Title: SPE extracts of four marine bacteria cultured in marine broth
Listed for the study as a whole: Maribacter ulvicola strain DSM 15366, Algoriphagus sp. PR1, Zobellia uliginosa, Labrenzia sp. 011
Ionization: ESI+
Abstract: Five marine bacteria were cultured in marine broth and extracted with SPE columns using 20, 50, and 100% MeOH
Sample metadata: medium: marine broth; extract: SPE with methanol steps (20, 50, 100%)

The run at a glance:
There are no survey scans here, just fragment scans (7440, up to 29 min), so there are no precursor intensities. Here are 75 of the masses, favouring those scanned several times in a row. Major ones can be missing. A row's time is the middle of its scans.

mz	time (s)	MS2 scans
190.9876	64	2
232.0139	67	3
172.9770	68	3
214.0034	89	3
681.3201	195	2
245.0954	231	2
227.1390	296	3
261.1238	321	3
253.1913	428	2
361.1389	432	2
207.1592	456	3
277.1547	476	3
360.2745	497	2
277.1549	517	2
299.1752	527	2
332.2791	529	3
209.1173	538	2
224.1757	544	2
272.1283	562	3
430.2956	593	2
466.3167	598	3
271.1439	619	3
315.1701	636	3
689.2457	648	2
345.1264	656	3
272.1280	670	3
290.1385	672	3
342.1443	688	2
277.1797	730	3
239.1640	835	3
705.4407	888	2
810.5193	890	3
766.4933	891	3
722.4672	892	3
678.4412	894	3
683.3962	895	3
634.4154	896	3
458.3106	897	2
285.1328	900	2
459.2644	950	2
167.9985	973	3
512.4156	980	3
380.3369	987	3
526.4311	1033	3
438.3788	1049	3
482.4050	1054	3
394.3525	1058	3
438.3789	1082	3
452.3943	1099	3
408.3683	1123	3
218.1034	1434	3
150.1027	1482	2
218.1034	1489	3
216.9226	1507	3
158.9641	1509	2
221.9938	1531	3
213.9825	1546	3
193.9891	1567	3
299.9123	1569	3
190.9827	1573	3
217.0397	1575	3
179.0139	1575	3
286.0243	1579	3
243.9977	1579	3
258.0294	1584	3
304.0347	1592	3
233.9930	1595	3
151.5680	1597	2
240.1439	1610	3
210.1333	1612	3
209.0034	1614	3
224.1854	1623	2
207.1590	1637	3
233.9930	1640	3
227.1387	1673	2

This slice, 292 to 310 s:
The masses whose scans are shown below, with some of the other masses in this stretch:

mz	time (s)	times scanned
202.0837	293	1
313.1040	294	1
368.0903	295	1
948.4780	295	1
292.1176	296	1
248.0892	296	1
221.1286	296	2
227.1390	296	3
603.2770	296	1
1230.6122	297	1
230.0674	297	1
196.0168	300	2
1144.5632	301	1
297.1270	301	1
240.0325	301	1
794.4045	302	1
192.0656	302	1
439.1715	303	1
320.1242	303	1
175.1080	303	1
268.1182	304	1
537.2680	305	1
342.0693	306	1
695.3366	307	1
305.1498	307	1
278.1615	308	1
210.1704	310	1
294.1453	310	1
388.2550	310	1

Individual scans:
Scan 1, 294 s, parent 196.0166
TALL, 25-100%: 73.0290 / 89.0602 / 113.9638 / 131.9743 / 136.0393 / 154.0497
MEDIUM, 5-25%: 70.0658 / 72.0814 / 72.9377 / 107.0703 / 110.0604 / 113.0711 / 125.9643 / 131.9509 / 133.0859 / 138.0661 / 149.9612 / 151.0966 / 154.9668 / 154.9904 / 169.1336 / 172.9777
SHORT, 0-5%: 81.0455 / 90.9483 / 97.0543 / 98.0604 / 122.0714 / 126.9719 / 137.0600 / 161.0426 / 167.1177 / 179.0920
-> Likely iron adduct ion: FeC6H10N3O+.

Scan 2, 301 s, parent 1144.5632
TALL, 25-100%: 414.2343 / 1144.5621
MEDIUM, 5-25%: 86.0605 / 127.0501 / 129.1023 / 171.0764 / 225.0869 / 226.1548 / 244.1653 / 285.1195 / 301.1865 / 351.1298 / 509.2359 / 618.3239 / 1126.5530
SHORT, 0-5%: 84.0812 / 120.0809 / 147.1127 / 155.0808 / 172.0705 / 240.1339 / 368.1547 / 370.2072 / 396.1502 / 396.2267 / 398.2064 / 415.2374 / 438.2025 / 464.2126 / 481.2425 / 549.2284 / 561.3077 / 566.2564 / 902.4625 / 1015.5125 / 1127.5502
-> Mass differences fit H2O to 1126.5530. Fragments with one fitting formula: 171.0764 C7H11N2O3+, 147.1127 C6H15N2O2+, 127.0501 C5H7N2O2+, 120.0809 C8H10N+, 86.0605 C4H8NO+, 84.0812 C5H10N+.

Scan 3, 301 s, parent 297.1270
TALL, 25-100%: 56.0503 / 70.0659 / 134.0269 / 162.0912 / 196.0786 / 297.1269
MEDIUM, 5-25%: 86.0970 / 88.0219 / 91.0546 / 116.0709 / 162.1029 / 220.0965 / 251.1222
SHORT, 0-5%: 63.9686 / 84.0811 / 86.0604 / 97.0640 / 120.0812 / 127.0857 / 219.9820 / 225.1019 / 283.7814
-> Ion C14H21N2O3S+, likely [M+H]+ of C14H20N2O3S; structure open.
Peak formulas, by exact mass:
  m/z 297.1269 C14H21N2O3S+ precursor
  m/z 251.1222 C13H19N2OS+ (CH2O2 lost)
  m/z 220.0965 C12H14NO3+ (C2H7NS lost)
  m/z 196.0786 C10H14NOS+ (C4H7NO2 lost)
  m/z 162.1029 C11H14O+•
  m/z 162.0912 C10H12NO+ (C4H9NO2S lost)
  m/z 134.0269 C4H8NO2S+ (C10H13NO lost)
  m/z 116.0709 C5H10NO2+ (C9H11NOS lost)
  m/z 91.0546 C7H7+
  m/z 88.0219 C3H6NS+
  m/z 86.0970 C5H12N+
  m/z 70.0659 C4H8N+
  m/z 56.0503 C3H6N+

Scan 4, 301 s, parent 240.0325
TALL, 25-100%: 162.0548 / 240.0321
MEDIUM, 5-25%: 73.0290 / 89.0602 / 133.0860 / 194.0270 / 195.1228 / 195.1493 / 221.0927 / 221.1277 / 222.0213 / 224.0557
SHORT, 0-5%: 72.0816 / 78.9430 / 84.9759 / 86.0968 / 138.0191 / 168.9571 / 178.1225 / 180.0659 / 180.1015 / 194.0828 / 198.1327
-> Ion C10H10NO4S+, likely [M+H]+ of C10H9NO4S; structure open.
Peak formulas, by exact mass:
  m/z 240.0321 C10H10NO4S+ precursor
  m/z 222.0213 C10H8NO3S+ (H2O lost)
  m/z 194.0270 C9H8NO2S+ (CH2O2 lost)
  m/z 180.0659 C9H10NO3+ (COS lost)
  m/z 162.0548 C9H8NO2+ (CH2O2S lost)
  m/z 138.0191 C6H4NO3+ (C4H6OS lost)
  m/z 73.0290 C3H5O2+ (C7H5NO2S lost)

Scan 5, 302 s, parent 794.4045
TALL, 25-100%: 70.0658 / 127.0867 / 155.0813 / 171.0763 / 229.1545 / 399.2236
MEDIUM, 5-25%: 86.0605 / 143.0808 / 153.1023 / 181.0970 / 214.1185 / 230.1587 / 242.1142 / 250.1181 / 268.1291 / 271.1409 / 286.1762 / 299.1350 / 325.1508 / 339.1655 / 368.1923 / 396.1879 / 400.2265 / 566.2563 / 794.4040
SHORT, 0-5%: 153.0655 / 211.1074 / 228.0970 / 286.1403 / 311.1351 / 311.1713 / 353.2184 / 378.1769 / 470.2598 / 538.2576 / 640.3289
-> Fragments with one fitting formula: 171.0763 C7H11N2O3+, 153.1023 C8H13N2O+, 143.0808 C6H11N2O2+, 127.0867 C6H11N2O+, 86.0605 C4H8NO+, 70.0658 C4H8N+.

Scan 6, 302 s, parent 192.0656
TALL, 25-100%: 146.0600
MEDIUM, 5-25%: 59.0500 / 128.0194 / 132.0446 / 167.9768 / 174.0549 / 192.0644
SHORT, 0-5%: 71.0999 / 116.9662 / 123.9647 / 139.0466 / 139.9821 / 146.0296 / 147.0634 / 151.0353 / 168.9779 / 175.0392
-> Likely (2-oxo-2,3-dihydro-1H-indol-3-yl)acetic acid, O=C(O)CC1C(O)=Nc2ccccc21 (C10H9NO3, [M+H]+).
Structure candidates for C10H9NO3 [M+H]+, most likely first:
  (2-oxo-2,3-dihydro-1H-indol-3-yl)acetic acid, O=C(O)CC1C(O)=Nc2ccccc21 75%
  4-hydroxy-1,2-dihydroquinoline-2-carboxylic acid, O=C(O)C1C=C(O)c2ccccc2N1 3%
  other 22%
Peak formulas, by exact mass:
  m/z 192.0644 C10H10NO3+ precursor
  m/z 174.0549 C10H8NO2+ (H2O lost)
  m/z 146.0600 C9H8NO+ (CH2O2 lost)
  m/z 132.0446 C8H6NO+ from *C1C(O)=Nc2ccccc21

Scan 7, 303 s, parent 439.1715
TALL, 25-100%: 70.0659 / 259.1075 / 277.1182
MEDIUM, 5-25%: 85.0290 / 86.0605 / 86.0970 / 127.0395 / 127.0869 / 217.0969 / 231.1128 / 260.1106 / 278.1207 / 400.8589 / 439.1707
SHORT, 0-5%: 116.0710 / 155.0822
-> Best ion formula, uncertain: C20H27N2O9+.
Peak formulas, by exact mass:
  m/z 439.1707 C20H27N2O9+ precursor
  m/z 277.1182 C14H17N2O4+ (C6H10O5 lost)
  m/z 259.1075 C14H15N2O3+ (C6H12O6 lost)
  m/z 231.1128 C13H15N2O2+
  m/z 217.0969 C12H13N2O2+
  m/z 127.0869 C6H11N2O+
  m/z 127.0395 C6H7O3+
  m/z 116.0710 C5H10NO2+
  m/z 86.0970 C5H12N+
  m/z 86.0605 C4H8NO+
  m/z 85.0290 C4H5O2+
  m/z 70.0659 C4H8N+

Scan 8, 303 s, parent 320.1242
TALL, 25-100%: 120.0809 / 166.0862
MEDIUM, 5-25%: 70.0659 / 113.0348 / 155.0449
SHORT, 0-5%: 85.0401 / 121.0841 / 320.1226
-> Formula C15H17N3O5 ([M+H]+), rings plus double bonds: 9. No structure assigned.
Peak formulas, by exact mass:
  m/z 320.1226 C15H18N3O5+ precursor
  m/z 166.0862 C9H12NO2+ (C6H6N2O3 lost)
  m/z 155.0449 C6H7N2O3+ (C9H11NO2 lost)
  m/z 120.0809 C8H10N+
  m/z 113.0348 C4H5N2O2+
  m/z 70.0659 C4H8N+

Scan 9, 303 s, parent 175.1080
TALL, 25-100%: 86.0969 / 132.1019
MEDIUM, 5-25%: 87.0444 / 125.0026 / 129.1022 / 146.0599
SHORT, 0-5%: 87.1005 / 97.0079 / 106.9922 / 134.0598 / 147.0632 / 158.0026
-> [M+H]+ of C7H14N2O3; a weak lead is 2-(carbamoylamino)-3-methylpentanoic acid, CCC(C)C(NC(N)=O)C(=O)O or something close to it. Likely class: Carboxylic acids and derivatives.
Structure candidates for C7H14N2O3 [M+H]+, most likely first:
  2-(carbamoylamino)-3-methylpentanoic acid, CCC(C)C(NC(N)=O)C(=O)O 40%
  CC(C)CC(NC(N)=O)C(=O)O 4%
  other 56%
Peak formulas, by exact mass:
  m/z 132.1019 C6H14NO2+ (HNCO lost)
  m/z 129.1022 C6H13N2O+ (CH2O2 lost)
  m/z 87.0444 C4H7O2+ (C3H8N2O lost)
  m/z 86.0969 C5H12N+ (C2H3NO3 lost)

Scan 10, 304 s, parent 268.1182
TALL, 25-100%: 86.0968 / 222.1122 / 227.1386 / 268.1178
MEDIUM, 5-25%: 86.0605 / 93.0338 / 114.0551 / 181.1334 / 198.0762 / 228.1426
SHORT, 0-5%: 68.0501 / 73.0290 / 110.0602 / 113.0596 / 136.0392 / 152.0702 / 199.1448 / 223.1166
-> Mass differences fit CH2O2 to 222.1122. Fragments with one fitting formula: 114.0551 C5H8NO2+, 93.0338 C6H5O+, 86.0968 C5H12N+, 86.0605 C4H8NO+.

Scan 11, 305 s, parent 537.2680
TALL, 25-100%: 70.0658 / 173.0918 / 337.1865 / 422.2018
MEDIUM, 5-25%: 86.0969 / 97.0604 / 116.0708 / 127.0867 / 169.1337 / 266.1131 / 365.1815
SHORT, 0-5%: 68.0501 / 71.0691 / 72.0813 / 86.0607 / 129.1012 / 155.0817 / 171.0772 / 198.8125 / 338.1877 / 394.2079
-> Ion C24H37N6O8+, likely [M+H]+ of C24H36N6O8; structure open.
Structure candidates for C24H36N6O8 [M+H]+, most likely first:
  CC(C)C(NC(=O)C1CCCN1C(=O)CNC(=O)C1CCC(=O)N1)C(=O)NCC(=O)N1CCCC1C(=O)O (in silico) 15%
  other 85%
Peak formulas, by exact mass:
  m/z 422.2018 C19H28N5O6+ (C5H9NO2 lost)
  m/z 365.1815 C17H25N4O5+ (C7H12N2O3 lost)
  m/z 266.1131 C12H16N3O4+
  m/z 173.0918 C7H13N2O3+
  m/z 169.1337 C9H17N2O+
  m/z 127.0867 C6H11N2O+
  m/z 116.0708 C5H10NO2+
  m/z 86.0969 C5H12N+
  m/z 70.0658 C4H8N+

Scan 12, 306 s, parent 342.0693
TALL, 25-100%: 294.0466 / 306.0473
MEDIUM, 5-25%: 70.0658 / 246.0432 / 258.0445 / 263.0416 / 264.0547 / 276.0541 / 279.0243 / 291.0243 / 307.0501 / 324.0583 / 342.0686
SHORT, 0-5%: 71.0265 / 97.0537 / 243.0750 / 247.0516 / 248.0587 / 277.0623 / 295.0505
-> Mass differences fit H2O to 324.0583, 2 H2O to 306.0473. Fragments with one fitting formula: 70.0658 C4H8N+.

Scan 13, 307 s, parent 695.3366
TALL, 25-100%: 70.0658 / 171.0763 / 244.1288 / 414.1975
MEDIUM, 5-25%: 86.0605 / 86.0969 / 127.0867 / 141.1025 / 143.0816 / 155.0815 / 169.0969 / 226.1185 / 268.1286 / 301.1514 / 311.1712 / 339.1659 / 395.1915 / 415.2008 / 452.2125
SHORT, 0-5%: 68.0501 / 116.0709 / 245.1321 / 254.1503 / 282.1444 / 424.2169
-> Ion C30H47N8O11+, likely [M+H]+ of C30H46N8O11; structure open. Likely class: Polypeptides.
Peak formulas, by exact mass:
  m/z 268.1286 C12H18N3O4+
  m/z 254.1503 C12H20N3O3+
  m/z 244.1288 C10H18N3O4+
  m/z 226.1185 C10H16N3O3+
  m/z 171.0763 C7H11N2O3+
  m/z 169.0969 C8H13N2O2+
  m/z 155.0815 C7H11N2O2+
  m/z 143.0816 C6H11N2O2+
  m/z 141.1025 C7H13N2O+
  m/z 127.0867 C6H11N2O+
  m/z 86.0969 C5H12N+
  m/z 86.0605 C4H8NO+
  m/z 70.0658 C4H8N+

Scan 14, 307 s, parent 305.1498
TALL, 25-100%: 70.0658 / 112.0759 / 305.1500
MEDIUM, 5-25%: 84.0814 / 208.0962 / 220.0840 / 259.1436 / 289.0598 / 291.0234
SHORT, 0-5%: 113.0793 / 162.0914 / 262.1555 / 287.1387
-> Formula C16H20N2O4 ([M+H]+), rings plus double bonds: 8. No structure assigned.
Peak formulas, by exact mass:
  m/z 305.1500 C16H21N2O4+ precursor
  m/z 259.1436 C15H19N2O2+ (CH2O2 lost)
  m/z 208.0962 C11H14NO3+ (C5H7NO lost)
  m/z 112.0759 C6H10NO+ (C10H11NO3 lost)
  m/z 84.0814 C5H10N+
  m/z 70.0658 C4H8N+

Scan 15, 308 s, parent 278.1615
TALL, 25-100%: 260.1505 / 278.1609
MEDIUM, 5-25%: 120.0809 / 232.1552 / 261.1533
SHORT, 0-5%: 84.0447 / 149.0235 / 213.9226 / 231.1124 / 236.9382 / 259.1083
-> Mass differences fit H2O to 260.1505, CH2O2 to 232.1552. Fragments with one fitting formula: 120.0809 C8H10N+.

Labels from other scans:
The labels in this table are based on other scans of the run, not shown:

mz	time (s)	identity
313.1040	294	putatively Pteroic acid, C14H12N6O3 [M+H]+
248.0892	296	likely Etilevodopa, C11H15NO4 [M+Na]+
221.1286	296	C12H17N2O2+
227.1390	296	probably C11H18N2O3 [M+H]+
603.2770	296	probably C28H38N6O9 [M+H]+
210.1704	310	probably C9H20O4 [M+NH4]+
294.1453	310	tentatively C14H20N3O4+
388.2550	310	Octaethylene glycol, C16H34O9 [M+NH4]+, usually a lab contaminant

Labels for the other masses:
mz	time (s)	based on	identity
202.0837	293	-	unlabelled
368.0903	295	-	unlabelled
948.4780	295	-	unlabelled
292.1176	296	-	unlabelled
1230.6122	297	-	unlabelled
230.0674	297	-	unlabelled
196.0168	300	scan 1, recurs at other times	probably an iron adduct ion (perhaps background, or a peak's tail)
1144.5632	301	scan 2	unlabelled
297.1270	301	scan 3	probably C14H20N2O3S [M+H]+
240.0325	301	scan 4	probably C10H9NO4S [M+H]+
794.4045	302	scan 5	unlabelled
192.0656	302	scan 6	likely (2-oxo-2,3-dihydro-1H-indol-3-yl)acetic acid, C10H9NO3 [M+H]+
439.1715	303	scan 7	tentatively C20H27N2O9+
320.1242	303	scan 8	probably C15H17N3O5 [M+H]+
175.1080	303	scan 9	tentatively 2-(carbamoylamino)-3-methylpentanoic acid or an isomer, C7H14N2O3 [M+H]+
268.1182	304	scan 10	unlabelled
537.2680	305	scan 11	probably C24H36N6O8 [M+H]+
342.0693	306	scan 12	unlabelled
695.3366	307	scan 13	probably C30H46N8O11 [M+H]+
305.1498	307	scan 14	probably C16H20N2O4 [M+H]+
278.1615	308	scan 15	unlabelled